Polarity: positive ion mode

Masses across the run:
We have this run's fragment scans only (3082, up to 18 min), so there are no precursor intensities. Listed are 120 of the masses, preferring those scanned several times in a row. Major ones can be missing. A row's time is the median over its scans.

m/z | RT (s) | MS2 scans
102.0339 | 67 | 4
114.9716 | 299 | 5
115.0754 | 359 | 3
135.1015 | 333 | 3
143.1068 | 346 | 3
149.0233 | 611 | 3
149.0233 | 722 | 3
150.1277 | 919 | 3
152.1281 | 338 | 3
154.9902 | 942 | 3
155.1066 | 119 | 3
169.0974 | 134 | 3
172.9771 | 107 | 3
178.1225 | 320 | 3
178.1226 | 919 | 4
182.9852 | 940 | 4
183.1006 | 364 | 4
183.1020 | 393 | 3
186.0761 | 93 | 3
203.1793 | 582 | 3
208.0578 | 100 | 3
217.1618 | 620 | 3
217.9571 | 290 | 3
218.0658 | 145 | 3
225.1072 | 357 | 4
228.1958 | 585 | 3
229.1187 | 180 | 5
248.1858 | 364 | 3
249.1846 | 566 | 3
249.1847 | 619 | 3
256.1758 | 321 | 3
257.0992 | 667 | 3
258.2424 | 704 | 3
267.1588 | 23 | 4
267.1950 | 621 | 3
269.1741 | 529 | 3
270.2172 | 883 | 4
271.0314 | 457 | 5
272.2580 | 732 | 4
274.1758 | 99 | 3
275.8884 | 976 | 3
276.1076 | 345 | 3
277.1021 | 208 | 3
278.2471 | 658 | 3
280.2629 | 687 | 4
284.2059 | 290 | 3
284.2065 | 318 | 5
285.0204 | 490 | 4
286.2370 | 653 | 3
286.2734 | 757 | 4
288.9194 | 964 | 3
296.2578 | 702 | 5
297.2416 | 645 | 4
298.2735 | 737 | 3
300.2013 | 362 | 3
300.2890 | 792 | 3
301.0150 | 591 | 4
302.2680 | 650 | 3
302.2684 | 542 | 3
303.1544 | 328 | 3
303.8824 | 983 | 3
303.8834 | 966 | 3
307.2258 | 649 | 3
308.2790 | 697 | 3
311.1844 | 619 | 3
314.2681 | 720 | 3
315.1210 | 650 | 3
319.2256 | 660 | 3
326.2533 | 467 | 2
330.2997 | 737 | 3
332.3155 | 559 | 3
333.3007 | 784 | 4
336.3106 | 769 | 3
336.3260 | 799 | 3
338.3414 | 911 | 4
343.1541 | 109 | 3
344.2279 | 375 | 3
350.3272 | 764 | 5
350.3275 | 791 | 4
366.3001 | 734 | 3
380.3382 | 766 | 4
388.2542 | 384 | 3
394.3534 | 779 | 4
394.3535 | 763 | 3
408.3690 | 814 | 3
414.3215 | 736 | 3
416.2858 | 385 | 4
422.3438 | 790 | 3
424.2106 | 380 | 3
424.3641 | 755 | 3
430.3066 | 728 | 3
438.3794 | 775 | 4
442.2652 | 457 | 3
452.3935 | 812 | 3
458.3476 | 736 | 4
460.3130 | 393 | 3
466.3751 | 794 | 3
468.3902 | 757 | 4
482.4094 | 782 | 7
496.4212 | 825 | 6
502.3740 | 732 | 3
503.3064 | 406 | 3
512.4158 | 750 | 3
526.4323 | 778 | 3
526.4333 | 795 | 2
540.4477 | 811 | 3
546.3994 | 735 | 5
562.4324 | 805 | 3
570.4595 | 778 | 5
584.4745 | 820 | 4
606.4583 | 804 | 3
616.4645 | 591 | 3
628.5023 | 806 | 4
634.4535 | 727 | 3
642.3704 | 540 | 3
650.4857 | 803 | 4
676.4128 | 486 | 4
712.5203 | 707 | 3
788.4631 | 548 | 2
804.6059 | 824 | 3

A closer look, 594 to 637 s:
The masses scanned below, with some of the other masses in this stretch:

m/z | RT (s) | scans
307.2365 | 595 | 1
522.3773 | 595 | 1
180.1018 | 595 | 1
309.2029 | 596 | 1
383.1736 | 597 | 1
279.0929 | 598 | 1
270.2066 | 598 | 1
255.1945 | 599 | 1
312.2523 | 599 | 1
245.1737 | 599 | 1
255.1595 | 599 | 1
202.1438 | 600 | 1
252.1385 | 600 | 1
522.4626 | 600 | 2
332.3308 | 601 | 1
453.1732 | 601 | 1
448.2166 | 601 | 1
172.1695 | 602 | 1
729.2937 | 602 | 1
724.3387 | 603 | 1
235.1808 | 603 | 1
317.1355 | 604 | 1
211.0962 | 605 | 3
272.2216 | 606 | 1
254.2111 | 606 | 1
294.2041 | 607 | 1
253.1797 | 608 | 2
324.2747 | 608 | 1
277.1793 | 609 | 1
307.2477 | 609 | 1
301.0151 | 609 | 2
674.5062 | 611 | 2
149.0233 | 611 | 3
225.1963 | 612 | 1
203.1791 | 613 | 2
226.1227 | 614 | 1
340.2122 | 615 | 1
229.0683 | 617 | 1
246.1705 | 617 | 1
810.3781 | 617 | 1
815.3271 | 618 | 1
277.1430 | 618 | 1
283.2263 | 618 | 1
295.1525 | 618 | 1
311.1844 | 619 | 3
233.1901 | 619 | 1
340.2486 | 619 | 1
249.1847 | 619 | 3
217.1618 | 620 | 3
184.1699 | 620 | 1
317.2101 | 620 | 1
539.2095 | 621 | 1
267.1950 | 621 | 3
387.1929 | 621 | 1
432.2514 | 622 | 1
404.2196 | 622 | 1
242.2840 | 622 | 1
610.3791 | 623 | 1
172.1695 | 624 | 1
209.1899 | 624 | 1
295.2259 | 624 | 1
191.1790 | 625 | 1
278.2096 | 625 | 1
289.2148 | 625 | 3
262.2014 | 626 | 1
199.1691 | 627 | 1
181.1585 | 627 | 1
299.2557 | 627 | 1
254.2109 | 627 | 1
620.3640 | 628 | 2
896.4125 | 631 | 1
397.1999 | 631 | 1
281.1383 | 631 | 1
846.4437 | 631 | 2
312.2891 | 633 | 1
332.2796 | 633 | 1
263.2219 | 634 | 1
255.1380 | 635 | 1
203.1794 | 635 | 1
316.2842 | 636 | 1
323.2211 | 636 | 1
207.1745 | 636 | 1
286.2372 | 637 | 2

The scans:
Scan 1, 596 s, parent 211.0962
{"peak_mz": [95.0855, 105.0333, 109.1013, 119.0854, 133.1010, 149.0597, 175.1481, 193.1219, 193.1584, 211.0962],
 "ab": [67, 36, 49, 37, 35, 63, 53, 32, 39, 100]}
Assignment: Tentatively 2-(2-Hydroxyethoxy)ethyl benzoate, O=C(OCCOCCO)c1ccccc1 or a related isomer (C11H14O4, [M+H]+). Class: Benzene and substituted derivatives.
Possible structures for C11H14O4 [M+H]+ (probability):
  2-(2-Hydroxyethoxy)ethyl benzoate, O=C(OCCOCCO)c1ccccc1: 36%
  other: 64%
Peaks:
  95.0855 = C7H11+ (C4H4O4 lost)
  105.0333 = C7H5O+ (C4H10O3 lost)
  109.1013 = C8H13+ (C3H2O4 lost)
  119.0854 = C9H11+ (C2H4O4 lost)
  133.1010 = C10H13+ (CH2O4 lost)
  149.0597 = C9H9O2+ (C2H6O2 lost)
  211.0962 = C11H15O4+ (precursor)

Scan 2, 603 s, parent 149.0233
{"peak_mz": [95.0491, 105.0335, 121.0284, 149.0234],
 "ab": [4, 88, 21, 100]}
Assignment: The ion is C8H5O3+.
Peaks:
  105.0335 = C7H5O+ (CO2 lost)
  121.0284 = C7H5O2+ (CO lost)
  149.0234 = C8H5O3+ (precursor)

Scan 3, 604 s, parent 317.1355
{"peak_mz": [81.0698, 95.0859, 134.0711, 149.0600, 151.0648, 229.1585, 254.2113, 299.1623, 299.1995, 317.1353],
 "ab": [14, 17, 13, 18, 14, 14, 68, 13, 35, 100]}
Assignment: Best ion formula, uncertain: C13H21N2O7+. The call may need more than this one scan.

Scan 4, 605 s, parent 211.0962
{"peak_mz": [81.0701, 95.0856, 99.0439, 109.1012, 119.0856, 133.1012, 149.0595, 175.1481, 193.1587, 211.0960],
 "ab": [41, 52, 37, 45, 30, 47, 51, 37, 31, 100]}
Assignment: Tentatively 2-(2-Hydroxyethoxy)ethyl benzoate, O=C(OCCOCCO)c1ccccc1 or a related isomer (C11H14O4, [M+H]+). Class: Benzene and substituted derivatives.
Possible structures for C11H14O4 [M+H]+ (probability):
  2-(2-Hydroxyethoxy)ethyl benzoate, O=C(OCCOCCO)c1ccccc1: 35%
  other: 65%
Peaks:
  81.0701 = C6H9+ (C5H6O4 lost)
  95.0856 = C7H11+ (C4H4O4 lost)
  99.0439 = C5H7O2+ (C6H8O2 lost)
  109.1012 = C8H13+ (C3H2O4 lost)
  119.0856 = C9H11+ (C2H4O4 lost)
  133.1012 = C10H13+ (CH2O4 lost)
  149.0595 = C9H9O2+ (C2H6O2 lost)
  211.0960 = C11H15O4+ (precursor)

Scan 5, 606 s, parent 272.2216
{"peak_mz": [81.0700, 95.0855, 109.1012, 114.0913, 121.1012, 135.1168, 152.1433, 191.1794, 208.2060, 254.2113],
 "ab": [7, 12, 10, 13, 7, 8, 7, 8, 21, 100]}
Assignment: C15H30NO3+; most likely C15H29NO3 as [M+H]+. No structure assigned.
Possible structures for C15H29NO3 [M+H]+ (probability):
  15-amino-15-oxopentadecanoic acid, NC(=O)CCCCCCCCCCCCCC(=O)O (in silico): 16%
  other: 84%
Peaks:
  81.0700 = C6H9+ (C9H21NO3 lost)
  95.0855 = C7H11+ (C8H19NO3 lost)
  109.1012 = C8H13+ (C7H17NO3 lost)
  114.0913 = C6H12NO+ (C9H18O2 lost)
  121.1012 = C9H13+
  135.1168 = C10H15+
  152.1433 = C10H18N+ (C5H12O3 lost)
  191.1794 = C14H23+
  208.2060 = C14H26N+ (CH2O2 + H2O lost)
  254.2113 = C15H28NO2+ (H2O lost)

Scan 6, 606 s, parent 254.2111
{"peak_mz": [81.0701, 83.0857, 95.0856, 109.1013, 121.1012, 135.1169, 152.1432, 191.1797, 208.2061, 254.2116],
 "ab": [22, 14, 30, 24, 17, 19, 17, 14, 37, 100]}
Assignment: Comes out with scan 5, and the two masses fit one molecule, C15H29NO3, as [M+H]+ there and [M+H-H2O]+ here. The ion is then C15H28NO2+.
Peaks:
  81.0701 = C6H9+ (C9H19NO2 lost)
  83.0857 = C6H11+ (C9H17NO2 lost)
  95.0856 = C7H11+ (C8H17NO2 lost)
  109.1013 = C8H13+ (C7H15NO2 lost)
  121.1012 = C9H13+ (C6H15NO2 lost)
  135.1169 = C10H15+ (C5H13NO2 lost)
  152.1432 = C10H18N+ (C5H10O2 lost)
  191.1797 = C14H23+ (CH5NO2 lost)
  208.2061 = C14H26N+ (CH2O2 lost)
  254.2116 = C15H28NO2+ (precursor)

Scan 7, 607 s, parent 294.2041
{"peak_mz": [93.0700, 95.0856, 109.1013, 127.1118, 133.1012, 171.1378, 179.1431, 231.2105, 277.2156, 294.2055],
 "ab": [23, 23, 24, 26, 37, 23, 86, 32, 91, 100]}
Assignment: Comes out with scan 5, and the two masses fit one molecule, C15H29NO3, as [M+H]+ there and [M+Na]+ here. Without that clue: Low-mass fragments fit 109.1013 C8H13+, 95.0856 C7H11+, 93.0700 C7H9+.

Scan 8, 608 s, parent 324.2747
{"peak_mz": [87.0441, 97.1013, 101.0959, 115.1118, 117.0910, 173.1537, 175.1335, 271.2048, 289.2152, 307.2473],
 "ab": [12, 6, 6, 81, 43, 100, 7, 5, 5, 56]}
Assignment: C16H38NO5+; most likely C16H34O5 as [M+NH4]+. No structure assigned. Class: Organooxygen compounds.
Possible structures for C16H34O5 [M+NH4]+ (probability):
  CCCCOCC(C)OCC(C)OCC(C)OCC(C)O: 45%
  3-[3-[3-(3-butoxypropoxy)propoxy]propoxy]propan-1-ol, CCCCOCCCOCCCOCCCOCCCO: 16%
  2-[2-[2-(2-butoxypropoxy)propoxy]propoxy]propan-1-ol, CCCCOC(C)COC(C)COC(C)COC(C)CO: 4%
  other: 35%
Peaks:
  87.0441 = C4H7O2+
  97.1013 = C7H13+
  101.0959 = C6H13O+
  115.1118 = C7H15O+
  117.0910 = C6H13O2+
  173.1537 = C10H21O2+
  175.1335 = C9H19O3+
  307.2473 = C16H35O5+ (NH3 lost)

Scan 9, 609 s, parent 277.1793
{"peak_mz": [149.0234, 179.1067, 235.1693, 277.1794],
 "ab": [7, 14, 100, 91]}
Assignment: The ion is C17H25O3+.
Peaks:
  149.0234 = C8H5O3+ (C9H20 lost)
  179.1067 = C11H15O2+ (C6H10O lost)
  235.1693 = C15H23O2+ (C2H2O lost)
  277.1794 = C17H25O3+ (precursor)

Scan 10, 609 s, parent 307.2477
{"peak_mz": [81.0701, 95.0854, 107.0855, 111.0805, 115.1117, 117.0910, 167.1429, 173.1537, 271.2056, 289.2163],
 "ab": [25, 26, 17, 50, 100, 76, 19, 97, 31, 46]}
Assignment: Appears at about the same time as scan 8, and the two masses fit one molecule, C16H34O5, as [M+NH4]+ there and [M+H]+ here. The ion is then C16H35O5+.
Peaks:
  81.0701 = C6H9+
  95.0854 = C7H11+
  107.0855 = C8H11+
  111.0805 = C7H11O+
  115.1117 = C7H15O+ (C9H20O4 lost)
  117.0910 = C6H13O2+ (C10H22O3 lost)
  167.1429 = C11H19O+
  173.1537 = C10H21O2+ (C6H14O3 lost)

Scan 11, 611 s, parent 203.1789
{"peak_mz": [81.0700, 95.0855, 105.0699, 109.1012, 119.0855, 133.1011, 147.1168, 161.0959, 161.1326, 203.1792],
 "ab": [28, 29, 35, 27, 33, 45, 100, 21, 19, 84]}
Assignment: The ion is C15H23+.
Peaks:
  81.0700 = C6H9+ (C9H14 lost)
  95.0855 = C7H11+ (C8H12 lost)
  105.0699 = C8H9+ (C7H14 lost)
  109.1012 = C8H13+ (C7H10 lost)
  119.0855 = C9H11+ (C6H12 lost)
  133.1011 = C10H13+ (C5H10 lost)
  147.1168 = C11H15+ (C4H8 lost)
  161.1326 = C12H17+ (C3H6 lost)
  203.1792 = C15H23+ (precursor)

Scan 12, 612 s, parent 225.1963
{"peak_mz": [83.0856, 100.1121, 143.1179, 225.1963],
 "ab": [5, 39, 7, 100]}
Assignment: Dicyclohexylurea, O=C(NC1CCCCC1)NC1CCCCC1; C13H24N2O, [M+H]+. No standard was run. Class: Organic carbonic acids and derivatives.
Possible structures for C13H24N2O [M+H]+ (probability):
  Dicyclohexylurea, O=C(NC1CCCCC1)NC1CCCCC1: 98%
  other: 2%
Peaks:
  83.0856 = C6H11+ (*C1CCCCC1)
  100.1121 = C6H14N+ (*NC1CCCCC1)
  143.1179 = C7H15N2O+ (*NC(=O)NC1CCCCC1)
  225.1963 = C13H25N2O+ (precursor)

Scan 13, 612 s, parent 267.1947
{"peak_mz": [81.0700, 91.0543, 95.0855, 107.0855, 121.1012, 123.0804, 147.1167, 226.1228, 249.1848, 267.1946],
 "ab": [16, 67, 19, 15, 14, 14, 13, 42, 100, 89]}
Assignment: The ion is C16H27O3+.
Peaks:
  81.0700 = C6H9+ (C10H18O3 lost)
  91.0543 = C7H7+ (C9H20O3 lost)
  95.0855 = C7H11+ (C9H16O3 lost)
  107.0855 = C8H11+ (C8H16O3 lost)
  121.1012 = C9H13+ (C7H14O3 lost)
  123.0804 = C8H11O+ (C8H16O2 lost)
  147.1167 = C11H15+ (C5H12O3 lost)
  249.1848 = C16H25O2+ (H2O lost)
  267.1946 = C16H27O3+ (precursor)

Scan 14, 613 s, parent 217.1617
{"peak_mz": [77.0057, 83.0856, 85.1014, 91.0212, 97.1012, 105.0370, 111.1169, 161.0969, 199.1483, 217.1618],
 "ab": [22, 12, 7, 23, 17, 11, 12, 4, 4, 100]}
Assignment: C12H25OS+; most likely C12H24OS as [M+H]+. No structure assigned.
Peaks:
  77.0057 = C2H5OS+ (C10H20 lost)
  83.0856 = C6H11+ (C6H14OS lost)
  85.1014 = C6H13+ (C6H12OS lost)
  91.0212 = C3H7OS+ (C9H18 lost)
  97.1012 = C7H13+ (C5H12OS lost)
  105.0370 = C4H9OS+ (C8H16 lost)
  111.1169 = C8H15+ (C4H10OS lost)
  217.1618 = C12H25OS+ (precursor)

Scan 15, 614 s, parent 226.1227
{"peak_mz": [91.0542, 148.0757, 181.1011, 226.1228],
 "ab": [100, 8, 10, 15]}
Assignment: The ion is C15H16NO+.
Peaks:
  91.0542 = C7H7+ (C8H9NO lost)
  148.0757 = C9H10NO+ (C6H6 lost)
  181.1011 = C14H13+ (CH3NO lost)
  226.1228 = C15H16NO+ (precursor)

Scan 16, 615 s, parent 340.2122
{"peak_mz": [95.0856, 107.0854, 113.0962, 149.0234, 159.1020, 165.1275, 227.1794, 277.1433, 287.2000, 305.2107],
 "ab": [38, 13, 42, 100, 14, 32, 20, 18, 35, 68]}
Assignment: C18H30NO5+; most likely C18H26O5 as [M+NH4]+. No structure assigned.
Peaks:
  95.0856 = C7H11+
  107.0854 = C8H11+
  113.0962 = C7H13O+
  149.0234 = C8H5O3+
  159.1020 = C8H15O3+ (C10H15NO2 lost)
  165.1275 = C11H17O+ (C7H13NO4 lost)
  227.1794 = C17H23+
  277.1433 = C16H21O4+

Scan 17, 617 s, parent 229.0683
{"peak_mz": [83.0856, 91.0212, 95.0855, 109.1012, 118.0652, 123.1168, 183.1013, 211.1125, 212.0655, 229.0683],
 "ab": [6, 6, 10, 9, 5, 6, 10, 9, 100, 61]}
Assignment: C14H13OS+; most likely C14H12OS as [M+H]+. No structure assigned.
Possible structures for C14H12OS [M+H]+ (probability):
  2,8-dimethyldibenzothiophene 5-oxide, Cc1ccc2c(c1)-c1cc(C)ccc1S2=O: 16%
  2-methyl-9H-thioxanthene 10-oxide, Cc1ccc2c(c1)Cc1ccccc1S2=O: 5%
  2-methylsulfinyl-9H-fluorene, CS(=O)c1ccc2c(c1)Cc1ccccc1-2: 3%
  3,7-dimethyldibenzothiophene 5-oxide, Cc1ccc2c(c1)S(=O)c1cc(C)ccc1-2: 3%
  other: 73%
Peaks:
  91.0212 = C3H7OS+ (C11H6 lost)
  212.0655 = C14H12S+•
  229.0683 = C14H13OS+ (precursor)

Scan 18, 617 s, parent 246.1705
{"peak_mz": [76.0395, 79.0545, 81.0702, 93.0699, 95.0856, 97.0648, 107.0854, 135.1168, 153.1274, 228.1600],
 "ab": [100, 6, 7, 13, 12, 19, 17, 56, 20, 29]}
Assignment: [M+H]+, C12H23NO4, CCCCCCCC(O)CC(=O)NCC(=O)O, 3-hydroxydecanoyl glycine [level 2] A positional isomer or stereoisomer could give the same spectrum.
Peaks:
  76.0395 = C2H6NO2+ (C10H18O2 lost)
  79.0545 = C6H7+
  81.0702 = C6H9+ (C6H15NO4 lost)
  93.0699 = C7H9+
  95.0856 = C7H11+ (C5H13NO4 lost)
  97.0648 = C6H9O+ (C6H15NO3 lost)
  107.0854 = C8H11+
  135.1168 = C10H15+
  153.1274 = C10H17O+ (C2H7NO3 lost)
  228.1600 = C12H22NO3+ (H2O lost)

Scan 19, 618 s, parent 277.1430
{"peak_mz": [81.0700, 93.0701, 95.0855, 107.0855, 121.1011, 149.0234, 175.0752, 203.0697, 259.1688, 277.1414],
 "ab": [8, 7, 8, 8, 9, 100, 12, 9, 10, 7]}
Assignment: The ion is C16H21O4+.
Peaks:
  81.0700 = C6H9+ (C10H12O4 lost)
  93.0701 = C7H9+ (C9H12O4 lost)
  95.0855 = C7H11+ (C9H10O4 lost)
  107.0855 = C8H11+ (C8H10O4 lost)
  121.1011 = C9H13+ (C7H8O4 lost)
  149.0234 = C8H5O3+ (C8H16O lost)
  175.0752 = C11H11O2+ (C5H10O2 lost)
  203.0697 = C12H11O3+ (C4H10O lost)
  277.1414 = C16H21O4+ (precursor)

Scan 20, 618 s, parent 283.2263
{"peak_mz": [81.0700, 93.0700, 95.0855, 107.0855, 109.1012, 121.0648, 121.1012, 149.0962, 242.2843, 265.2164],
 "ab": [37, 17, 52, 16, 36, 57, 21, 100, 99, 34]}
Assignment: The ion is C17H31O3+. A better scan would help confirm this.
Peaks:
  81.0700 = C6H9+
  93.0700 = C7H9+ (C10H22O3 lost)
  95.0855 = C7H11+ (C10H20O3 lost)
  107.0855 = C8H11+ (C9H20O3 lost)
  109.1012 = C8H13+ (C9H18O3 lost)
  121.0648 = C8H9O+
  121.1012 = C9H13+ (C8H18O3 lost)
  149.0962 = C10H13O+
  265.2164 = C17H29O2+ (H2O lost)

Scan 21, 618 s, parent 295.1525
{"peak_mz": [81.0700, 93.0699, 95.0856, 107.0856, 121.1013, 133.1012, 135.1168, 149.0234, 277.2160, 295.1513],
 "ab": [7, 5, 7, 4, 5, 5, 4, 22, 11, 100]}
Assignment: Low-mass fragments fit 135.1168 C10H15+, 133.1012 C10H13+, 121.1013 C9H13+, 107.0856 C8H11+, 95.0856 C7H11+, 93.0699 C7H9+, 81.0700 C6H9+.

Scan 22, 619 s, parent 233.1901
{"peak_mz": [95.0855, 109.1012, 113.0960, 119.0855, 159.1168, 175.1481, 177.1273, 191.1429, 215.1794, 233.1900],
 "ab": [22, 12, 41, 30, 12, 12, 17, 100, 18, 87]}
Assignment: The ion is C16H25O+.
Peaks:
  95.0855 = C7H11+ (C9H14O lost)
  109.1012 = C8H13+ (C8H12O lost)
  113.0960 = C7H13O+ (C9H12 lost)
  119.0855 = C9H11+ (C7H14O lost)
  159.1168 = C12H15+ (C4H10O lost)
  175.1481 = C13H19+ (C3H6O lost)
  177.1273 = C12H17O+ (C4H8 lost)
  191.1429 = C13H19O+ (C3H6 lost)
  215.1794 = C16H23+ (H2O lost)
  233.1900 = C16H25O+ (precursor)

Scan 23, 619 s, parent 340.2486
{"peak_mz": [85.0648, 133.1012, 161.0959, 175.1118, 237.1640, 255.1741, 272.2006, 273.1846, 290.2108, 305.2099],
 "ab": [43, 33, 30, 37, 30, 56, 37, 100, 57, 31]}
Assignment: The ion is C19H34NO4+.
Peaks:
  85.0648 = C5H9O+
  133.1012 = C10H13+
  161.0959 = C11H13O+
  175.1118 = C12H15O+
  237.1640 = C18H21+
  255.1741 = C18H23O+
  272.2006 = C18H26NO+
  273.1846 = C18H25O2+
  290.2108 = C18H28NO2+
  305.2099 = C19H29O3+ (H2O + NH3 lost)

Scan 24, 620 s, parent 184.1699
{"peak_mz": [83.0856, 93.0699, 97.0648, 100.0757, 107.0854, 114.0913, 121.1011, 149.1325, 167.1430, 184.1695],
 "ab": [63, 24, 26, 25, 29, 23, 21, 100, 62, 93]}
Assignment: The ion is C11H22NO+.
Possible structures for C11H23NO2 [M+H-H2O]+ (probability):
  3-hydroxyundecanamide, CCCCCCCCC(O)CC(N)=O: 5%
  other: 95%
Peaks:
  83.0856 = C6H11+ (C5H11NO lost)
  93.0699 = C7H9+
  97.0648 = C6H9O+ (C5H13N lost)
  100.0757 = C5H10NO+ (C6H12 lost)
  107.0854 = C8H11+
  114.0913 = C6H12NO+ (C5H10 lost)
  121.1011 = C9H13+
  149.1325 = C11H17+ (H2O + NH3 lost)
  167.1430 = C11H19O+ (NH3 lost)
  184.1695 = C11H22NO+ (precursor)

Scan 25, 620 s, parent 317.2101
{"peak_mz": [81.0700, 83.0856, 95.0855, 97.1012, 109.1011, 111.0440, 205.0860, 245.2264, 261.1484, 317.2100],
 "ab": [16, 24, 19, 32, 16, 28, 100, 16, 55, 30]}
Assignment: The ion is C20H29O3+.
Peaks:
  81.0700 = C6H9+
  83.0856 = C6H11+
  95.0855 = C7H11+
  97.1012 = C7H13+
  109.1011 = C8H13+
  111.0440 = C6H7O2+
  205.0860 = C12H13O3+ (C8H16 lost)
  245.2264 = C18H29+ (C2O3 lost)
  261.1484 = C16H21O3+ (C4H8 lost)
  317.2100 = C20H29O3+ (precursor)

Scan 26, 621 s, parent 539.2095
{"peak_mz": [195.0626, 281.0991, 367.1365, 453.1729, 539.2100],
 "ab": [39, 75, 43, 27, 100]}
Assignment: The ion is C24H36NaO12+.
Peaks:
  195.0626 = C8H12NaO4+
  281.0991 = C12H18NaO6+
  367.1365 = C16H24NaO8+ (C8H12O4 lost)
  539.2100 = C24H36NaO12+ (precursor)

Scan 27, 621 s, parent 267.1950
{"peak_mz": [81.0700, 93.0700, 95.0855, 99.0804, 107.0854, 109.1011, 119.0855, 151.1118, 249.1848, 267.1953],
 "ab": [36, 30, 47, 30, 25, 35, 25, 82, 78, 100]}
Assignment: C16H27O3+; most likely C16H26O3 as [M+H]+. No structure assigned.
Peaks:
  81.0700 = C6H9+ (C10H18O3 lost)
  93.0700 = C7H9+ (C9H18O3 lost)
  95.0855 = C7H11+ (C9H16O3 lost)
  99.0804 = C6H11O+ (C10H16O2 lost)
  107.0854 = C8H11+ (C8H16O3 lost)
  109.1011 = C8H13+ (C8H14O3 lost)
  119.0855 = C9H11+ (C7H16O3 lost)
  151.1118 = C10H15O+ (C6H12O2 lost)
  249.1848 = C16H25O2+ (H2O lost)
  267.1953 = C16H27O3+ (precursor)

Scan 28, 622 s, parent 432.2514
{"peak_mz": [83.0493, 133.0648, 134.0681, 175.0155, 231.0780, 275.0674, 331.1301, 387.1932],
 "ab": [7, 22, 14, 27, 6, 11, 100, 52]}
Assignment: Losses from the precursor: C2H7N to 387.1932. Low-mass fragments fit 83.0493 C5H7O+.

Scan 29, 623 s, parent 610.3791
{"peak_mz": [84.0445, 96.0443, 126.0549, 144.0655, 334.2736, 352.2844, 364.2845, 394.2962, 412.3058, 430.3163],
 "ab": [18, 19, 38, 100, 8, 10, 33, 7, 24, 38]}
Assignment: Losses from the precursor: C6H12O6 to 430.3163. Low-mass fragments fit 144.0655 C6H10NO3+, 84.0445 C4H6NO+.

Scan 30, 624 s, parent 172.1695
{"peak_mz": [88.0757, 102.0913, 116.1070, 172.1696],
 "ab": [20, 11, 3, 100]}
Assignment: C10H22NO+; most likely C10H21NO as [M+H]+. No structure assigned.
Possible structures for C10H21NO [M+H]+ (probability):
  Decanamide, CCCCCCCCCC(N)=O: 20%
  other: 80%
Peaks:
  88.0757 = C4H10NO+ (C6H12 lost)
  102.0913 = C5H12NO+ (C5H10 lost)
  116.1070 = C6H14NO+ (C4H8 lost)
  172.1696 = C10H22NO+ (precursor)

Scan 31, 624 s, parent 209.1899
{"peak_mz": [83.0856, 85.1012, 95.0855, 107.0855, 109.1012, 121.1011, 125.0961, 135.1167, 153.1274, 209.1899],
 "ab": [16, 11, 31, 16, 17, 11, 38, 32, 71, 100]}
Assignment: The ion is C14H25O+.
Peaks:
  83.0856 = C6H11+ (C8H14O lost)
  85.1012 = C6H13+ (C8H12O lost)
  95.0855 = C7H11+ (C7H14O lost)
  107.0855 = C8H11+ (C6H14O lost)
  109.1012 = C8H13+ (C6H12O lost)
  121.1011 = C9H13+ (C5H12O lost)
  125.0961 = C8H13O+ (C6H12 lost)
  135.1167 = C10H15+ (C4H10O lost)
  153.1274 = C10H17O+ (C4H8 lost)
  209.1899 = C14H25O+ (precursor)

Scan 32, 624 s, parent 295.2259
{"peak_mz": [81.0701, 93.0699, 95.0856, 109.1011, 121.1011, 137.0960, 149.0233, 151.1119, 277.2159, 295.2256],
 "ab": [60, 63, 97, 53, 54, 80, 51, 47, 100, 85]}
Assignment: The ion is C18H31O3+.
Peaks:
  81.0701 = C6H9+
  93.0699 = C7H9+
  95.0856 = C7H11+
  109.1011 = C8H13+ (C10H18O3 lost)
  121.1011 = C9H13+ (C9H18O3 lost)
  137.0960 = C9H13O+ (C9H18O2 lost)
  151.1119 = C10H15O+ (C8H16O2 lost)
  277.2159 = C18H29O2+ (H2O lost)
  295.2256 = C18H31O3+ (precursor)

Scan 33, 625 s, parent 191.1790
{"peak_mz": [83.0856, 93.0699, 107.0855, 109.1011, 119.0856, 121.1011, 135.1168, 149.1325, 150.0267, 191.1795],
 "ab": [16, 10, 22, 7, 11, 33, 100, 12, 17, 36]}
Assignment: The ion is C14H23+.
Peaks:
  83.0856 = C6H11+ (C8H12 lost)
  93.0699 = C7H9+ (C7H14 lost)
  107.0855 = C8H11+ (C6H12 lost)
  109.1011 = C8H13+ (C6H10 lost)
  119.0856 = C9H11+ (C5H12 lost)
  121.1011 = C9H13+ (C5H10 lost)
  135.1168 = C10H15+ (C4H8 lost)
  149.1325 = C11H17+ (C3H6 lost)
  191.1795 = C14H23+ (precursor)

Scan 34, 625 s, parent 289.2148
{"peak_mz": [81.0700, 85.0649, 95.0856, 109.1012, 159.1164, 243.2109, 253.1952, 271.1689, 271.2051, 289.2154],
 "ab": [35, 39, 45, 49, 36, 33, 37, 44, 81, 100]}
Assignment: The ion is C19H29O2+.
Peaks:
  81.0700 = C6H9+
  85.0649 = C5H9O+
  95.0856 = C7H11+ (C12H18O2 lost)
  109.1012 = C8H13+ (C11H16O2 lost)
  159.1164 = C12H15+ (C7H14O2 lost)
  243.2109 = C18H27+ (CH2O2 lost)
  253.1952 = C19H25+ (2 H2O lost)
  271.2051 = C19H27O+ (H2O lost)
  289.2154 = C19H29O2+ (precursor)

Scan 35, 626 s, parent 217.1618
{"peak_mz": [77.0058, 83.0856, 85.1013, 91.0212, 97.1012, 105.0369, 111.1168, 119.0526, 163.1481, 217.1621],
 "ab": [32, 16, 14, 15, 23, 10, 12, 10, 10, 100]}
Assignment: C12H25OS+; most likely C12H24OS as [M+H]+. No structure assigned.
Peaks:
  77.0058 = C2H5OS+ (C10H20 lost)
  83.0856 = C6H11+ (C6H14OS lost)
  85.1013 = C6H13+ (C6H12OS lost)
  91.0212 = C3H7OS+ (C9H18 lost)
  97.1012 = C7H13+ (C5H12OS lost)
  105.0369 = C4H9OS+ (C8H16 lost)
  111.1168 = C8H15+ (C4H10OS lost)
  119.0526 = C5H11OS+ (C7H14 lost)
  163.1481 = C12H19+
  217.1621 = C12H25OS+ (precursor)

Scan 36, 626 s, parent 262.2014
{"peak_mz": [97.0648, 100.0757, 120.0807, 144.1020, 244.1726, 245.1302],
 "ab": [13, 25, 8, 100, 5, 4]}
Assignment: C13H28NO4+; most likely C13H27NO4 as [M+H]+. No structure assigned.
Peaks:
  97.0648 = C6H9O+
  100.0757 = C5H10NO+ (C8H18O3 lost)
  120.0807 = C8H10N+
  144.1020 = C7H14NO2+ (C6H14O2 lost)

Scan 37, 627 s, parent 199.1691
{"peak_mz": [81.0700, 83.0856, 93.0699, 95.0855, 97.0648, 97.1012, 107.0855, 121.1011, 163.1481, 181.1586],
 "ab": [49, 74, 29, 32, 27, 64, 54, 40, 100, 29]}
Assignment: [M+H]+ of C12H22O2; best candidate, uncertain: 5-Dodecanolide, CCCCCCCC1CCCC(=O)O1. Class: Lactones.
Possible structures for C12H22O2 [M+H]+ (probability):
  5-Dodecanolide, CCCCCCCC1CCCC(=O)O1: 70%
  gamma-Dodecalactone, CCCCCCCCC1CCC(=O)O1: 5%
  7-Hexyloxepan-2-one, CCCCCCC1CCCCC(=O)O1: 5%
  other: 20%
Peaks:
  81.0700 = C6H9+ (C6H14O2 lost)
  83.0856 = C6H11+ (C6H12O2 lost)
  93.0699 = C7H9+
  95.0855 = C7H11+ (C5H12O2 lost)
  97.0648 = C6H9O+ (C6H14O lost)
  97.1012 = C7H13+ (C5H10O2 lost)
  107.0855 = C8H11+
  121.1011 = C9H13+
  163.1481 = C12H19+ (2 H2O lost)
  181.1586 = C12H21O+ (H2O lost)

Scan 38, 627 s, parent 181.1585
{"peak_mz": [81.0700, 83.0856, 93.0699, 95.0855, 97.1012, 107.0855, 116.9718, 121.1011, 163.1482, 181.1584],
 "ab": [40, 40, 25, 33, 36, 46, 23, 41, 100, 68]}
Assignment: Elutes with scan 37, and together they fit one molecule, C12H22O2, as [M+H]+ there and [M+H-H2O]+ here. That would make the ion C12H21O+.
Peaks:
  81.0700 = C6H9+ (C6H12O lost)
  83.0856 = C6H11+ (C6H10O lost)
  93.0699 = C7H9+ (C5H12O lost)
  95.0855 = C7H11+ (C5H10O lost)
  97.1012 = C7H13+ (C5H8O lost)
  107.0855 = C8H11+ (C4H10O lost)
  121.1011 = C9H13+ (C3H8O lost)
  163.1482 = C12H19+ (H2O lost)
  181.1584 = C12H21O+ (precursor)

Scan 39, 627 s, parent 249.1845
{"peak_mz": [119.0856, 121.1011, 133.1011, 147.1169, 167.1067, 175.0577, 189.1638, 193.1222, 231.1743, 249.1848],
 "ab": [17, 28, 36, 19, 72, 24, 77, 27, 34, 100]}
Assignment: Elutes with scan 27, and together they fit one molecule, C16H26O3, as [M+H]+ there and [M+H-H2O]+ here. That would make the ion C16H25O2+.
Peaks:
  119.0856 = C9H11+ (C7H14O2 lost)
  121.1011 = C9H13+ (C7H12O2 lost)
  133.1011 = C10H13+ (C6H12O2 lost)
  147.1169 = C11H15+ (C5H10O2 lost)
  167.1067 = C10H15O2+ (C6H10 lost)
  189.1638 = C14H21+ (C2H4O2 lost)
  193.1222 = C12H17O2+ (C4H8 lost)
  231.1743 = C16H23O+ (H2O lost)
  249.1848 = C16H25O2+ (precursor)

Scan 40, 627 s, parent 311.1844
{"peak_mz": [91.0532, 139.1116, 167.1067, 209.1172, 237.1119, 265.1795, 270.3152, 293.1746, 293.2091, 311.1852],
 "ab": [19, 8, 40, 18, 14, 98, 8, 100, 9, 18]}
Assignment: The ion is C17H27O5+.
Peaks:
  139.1116 = C9H15O+ (C8H12O4 lost)
  167.1067 = C10H15O2+ (C7H12O3 lost)
  209.1172 = C12H17O3+ (C5H10O2 lost)
  237.1119 = C13H17O4+ (C4H10O lost)
  265.1795 = C16H25O3+ (CH2O2 lost)
  293.1746 = C17H25O4+ (H2O lost)
  311.1852 = C17H27O5+ (precursor)

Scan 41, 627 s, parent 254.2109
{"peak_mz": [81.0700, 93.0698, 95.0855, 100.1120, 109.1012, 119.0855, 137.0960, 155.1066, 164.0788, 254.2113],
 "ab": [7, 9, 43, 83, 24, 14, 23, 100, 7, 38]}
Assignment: The ion is C15H28NO2+.
Peaks:
  81.0700 = C6H9+ (C9H19NO2 lost)
  93.0698 = C7H9+ (C8H19NO2 lost)
  95.0855 = C7H11+ (C8H17NO2 lost)
  100.1120 = C6H14N+ (C9H14O2 lost)
  109.1012 = C8H13+ (C7H15NO2 lost)
  119.0855 = C9H11+
  137.0960 = C9H13O+ (C6H15NO lost)
  155.1066 = C9H15O2+ (C6H13N lost)
  254.2113 = C15H28NO2+ (precursor)

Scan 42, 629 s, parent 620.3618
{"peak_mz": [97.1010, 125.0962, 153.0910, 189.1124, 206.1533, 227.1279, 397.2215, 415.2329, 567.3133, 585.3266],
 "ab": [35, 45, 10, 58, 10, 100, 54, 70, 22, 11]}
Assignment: Best ion formula, uncertain: C30H54NO12+.
Peaks:
  97.1010 = C7H13+
  125.0962 = C8H13O+
  153.0910 = C9H13O2+
  189.1124 = C9H17O4+
  206.1533 = C13H20NO+
  227.1279 = C12H19O4+
  397.2215 = C21H33O7+
  415.2329 = C21H35O8+
  567.3133 = C30H47O10+ (2 H2O + NH3 lost)
  585.3266 = C30H49O11+ (H2O + NH3 lost)

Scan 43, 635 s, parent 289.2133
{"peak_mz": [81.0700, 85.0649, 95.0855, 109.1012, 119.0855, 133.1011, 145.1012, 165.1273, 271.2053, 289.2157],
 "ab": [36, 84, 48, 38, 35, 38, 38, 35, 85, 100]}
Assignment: Low-mass fragments fit 109.1012 C8H13+, 95.0855 C7H11+, 85.0649 C5H9O+, 81.0700 C6H9+.

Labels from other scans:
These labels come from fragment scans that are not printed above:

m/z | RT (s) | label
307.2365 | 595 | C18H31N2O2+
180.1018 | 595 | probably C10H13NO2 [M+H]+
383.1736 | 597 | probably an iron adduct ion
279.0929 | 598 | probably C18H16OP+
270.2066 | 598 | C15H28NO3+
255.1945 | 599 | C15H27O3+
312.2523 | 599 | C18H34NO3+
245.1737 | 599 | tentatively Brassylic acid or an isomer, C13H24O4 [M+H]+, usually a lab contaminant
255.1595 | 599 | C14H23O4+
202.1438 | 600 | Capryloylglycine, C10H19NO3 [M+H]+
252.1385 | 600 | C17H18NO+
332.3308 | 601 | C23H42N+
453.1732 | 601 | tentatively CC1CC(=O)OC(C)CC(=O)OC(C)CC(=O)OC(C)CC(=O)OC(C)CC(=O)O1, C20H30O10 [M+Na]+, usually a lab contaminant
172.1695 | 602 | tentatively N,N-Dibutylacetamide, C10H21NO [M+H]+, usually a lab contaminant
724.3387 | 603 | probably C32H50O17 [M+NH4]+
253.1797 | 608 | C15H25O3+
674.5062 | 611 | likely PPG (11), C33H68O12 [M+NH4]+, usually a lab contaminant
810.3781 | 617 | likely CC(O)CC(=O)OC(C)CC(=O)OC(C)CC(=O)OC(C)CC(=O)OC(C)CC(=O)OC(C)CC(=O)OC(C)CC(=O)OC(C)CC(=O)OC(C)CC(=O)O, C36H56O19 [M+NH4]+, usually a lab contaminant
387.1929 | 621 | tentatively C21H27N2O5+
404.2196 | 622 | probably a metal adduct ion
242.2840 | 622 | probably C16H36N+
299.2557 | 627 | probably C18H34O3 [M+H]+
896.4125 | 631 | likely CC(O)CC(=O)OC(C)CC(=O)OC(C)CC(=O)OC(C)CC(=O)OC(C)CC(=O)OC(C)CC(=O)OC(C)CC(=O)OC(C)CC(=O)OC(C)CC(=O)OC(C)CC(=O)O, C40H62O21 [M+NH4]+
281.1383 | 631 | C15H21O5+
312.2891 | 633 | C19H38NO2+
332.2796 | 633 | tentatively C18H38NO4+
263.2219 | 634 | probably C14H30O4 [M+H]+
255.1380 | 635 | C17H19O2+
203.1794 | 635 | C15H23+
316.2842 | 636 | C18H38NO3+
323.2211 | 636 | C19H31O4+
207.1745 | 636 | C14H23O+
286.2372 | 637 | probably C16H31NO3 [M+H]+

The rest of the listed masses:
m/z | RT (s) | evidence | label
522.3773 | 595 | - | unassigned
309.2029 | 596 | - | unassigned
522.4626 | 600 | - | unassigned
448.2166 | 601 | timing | probably [M+NH4]+ of the molecule that gives 453.1732 (C20H30O10), usually a lab contaminant
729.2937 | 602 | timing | probably [M+Na]+ of the molecule that gives 724.3387 (C32H50O17)
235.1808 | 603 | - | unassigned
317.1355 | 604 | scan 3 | tentatively C13H21N2O7+
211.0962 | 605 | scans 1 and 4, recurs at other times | tentatively 2-(2-Hydroxyethoxy)ethyl benzoate or an isomer, C11H14O4 [M+H]+, usually a lab contaminant (perhaps background, or a peak's tail)
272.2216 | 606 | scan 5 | probably C15H29NO3 [M+H]+
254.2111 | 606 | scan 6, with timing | probably [M+H-H2O]+ of the molecule that gives 272.2216 (C15H29NO3)
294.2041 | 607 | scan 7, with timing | probably [M+Na]+ of the molecule that gives 272.2216 (C15H29NO3)
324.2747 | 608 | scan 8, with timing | probably [M+NH4]+ of the molecule that gives 307.2477 (C16H34O5)
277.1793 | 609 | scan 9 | C17H25O3+
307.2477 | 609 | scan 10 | probably C16H34O5 [M+H]+
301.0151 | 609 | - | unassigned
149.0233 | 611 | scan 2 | C8H5O3+
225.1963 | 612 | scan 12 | Dicyclohexylurea, C13H24N2O [M+H]+, usually a lab contaminant
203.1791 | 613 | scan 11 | C15H23+
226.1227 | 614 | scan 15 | C15H16NO+
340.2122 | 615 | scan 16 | probably C18H26O5 [M+NH4]+
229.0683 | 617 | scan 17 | probably C14H12OS [M+H]+
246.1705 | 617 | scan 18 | putatively 3-hydroxydecanoyl glycine, C12H23NO4 [M+H]+
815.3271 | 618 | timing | probably [M+Na]+ of the molecule that gives 810.3781 (C36H56O19), usually a lab contaminant
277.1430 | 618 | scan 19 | C16H21O4+
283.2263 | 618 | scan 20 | probably C17H31O3+
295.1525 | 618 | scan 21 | unassigned
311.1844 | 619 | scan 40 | C17H27O5+
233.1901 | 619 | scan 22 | C16H25O+
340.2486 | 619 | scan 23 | C19H34NO4+
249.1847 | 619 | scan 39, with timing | probably [M+H-H2O]+ of the molecule that gives 267.1950 (C16H26O3)
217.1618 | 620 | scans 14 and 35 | probably C12H24OS [M+H]+
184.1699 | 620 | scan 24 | C11H22NO+
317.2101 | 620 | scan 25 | C20H29O3+
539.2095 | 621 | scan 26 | C24H36NaO12+
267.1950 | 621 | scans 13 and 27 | probably C16H26O3 [M+H]+
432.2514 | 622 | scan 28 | unassigned
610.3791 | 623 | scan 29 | unassigned
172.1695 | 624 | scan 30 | probably C10H21NO [M+H]+
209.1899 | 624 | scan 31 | C14H25O+
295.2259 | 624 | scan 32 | C18H31O3+
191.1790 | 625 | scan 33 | C14H23+
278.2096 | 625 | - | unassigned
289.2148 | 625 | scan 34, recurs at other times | C19H29O2+ (perhaps background, or a peak's tail)
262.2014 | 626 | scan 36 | probably C13H27NO4 [M+H]+
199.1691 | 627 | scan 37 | tentatively 5-Dodecanolide, C12H22O2 [M+H]+
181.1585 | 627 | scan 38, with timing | probably [M+H-H2O]+ of the molecule that gives 199.1691 (tentatively 5-Dodecanolide)
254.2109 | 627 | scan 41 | C15H28NO2+
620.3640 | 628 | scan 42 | tentatively C30H54NO12+
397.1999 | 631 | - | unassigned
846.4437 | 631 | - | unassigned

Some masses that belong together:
- At 601 s, 2 masses probably come from one molecule, tentatively CC1CC(=O)OC(C)CC(=O)OC(C)CC(=O)OC(C)CC(=O)OC(C)CC(=O)O1 (C20H30O10), usually a lab contaminant: 453.1732 [M+Na]+ and 448.2166 [M+NH4]+.
- At 603 s, 2 masses probably come from one molecule, C32H50O17: 724.3387 [M+NH4]+ and 729.2937 [M+Na]+.
- At 606 s, 3 masses probably come from one molecule, C15H29NO3: 272.2216 [M+H]+, 294.2041 [M+Na]+ and 254.2111 [M+H-H2O]+.
- At 609 s, 2 masses probably come from one molecule, C16H34O5: 307.2477 [M+H]+ and 324.2747 [M+NH4]+.
- At 617 s, 2 masses probably come from one molecule, likely CC(O)CC(=O)OC(C)CC(=O)OC(C)CC(=O)OC(C)CC(=O)OC(C)CC(=O)OC(C)CC(=O)OC(C)CC(=O)OC(C)CC(=O)OC(C)CC(=O)O (C36H56O19), usually a lab contaminant: 810.3781 [M+NH4]+ and 815.3271 [M+Na]+.
- At 621 s, 2 masses probably come from one molecule, C16H26O3: 267.1950 [M+H]+ and 249.1847 [M+H-H2O]+.
- At 627 s, 2 masses probably come from one molecule, tentatively 5-Dodecanolide (C12H22O2): 199.1691 [M+H]+ and 181.1585 [M+H-H2O]+.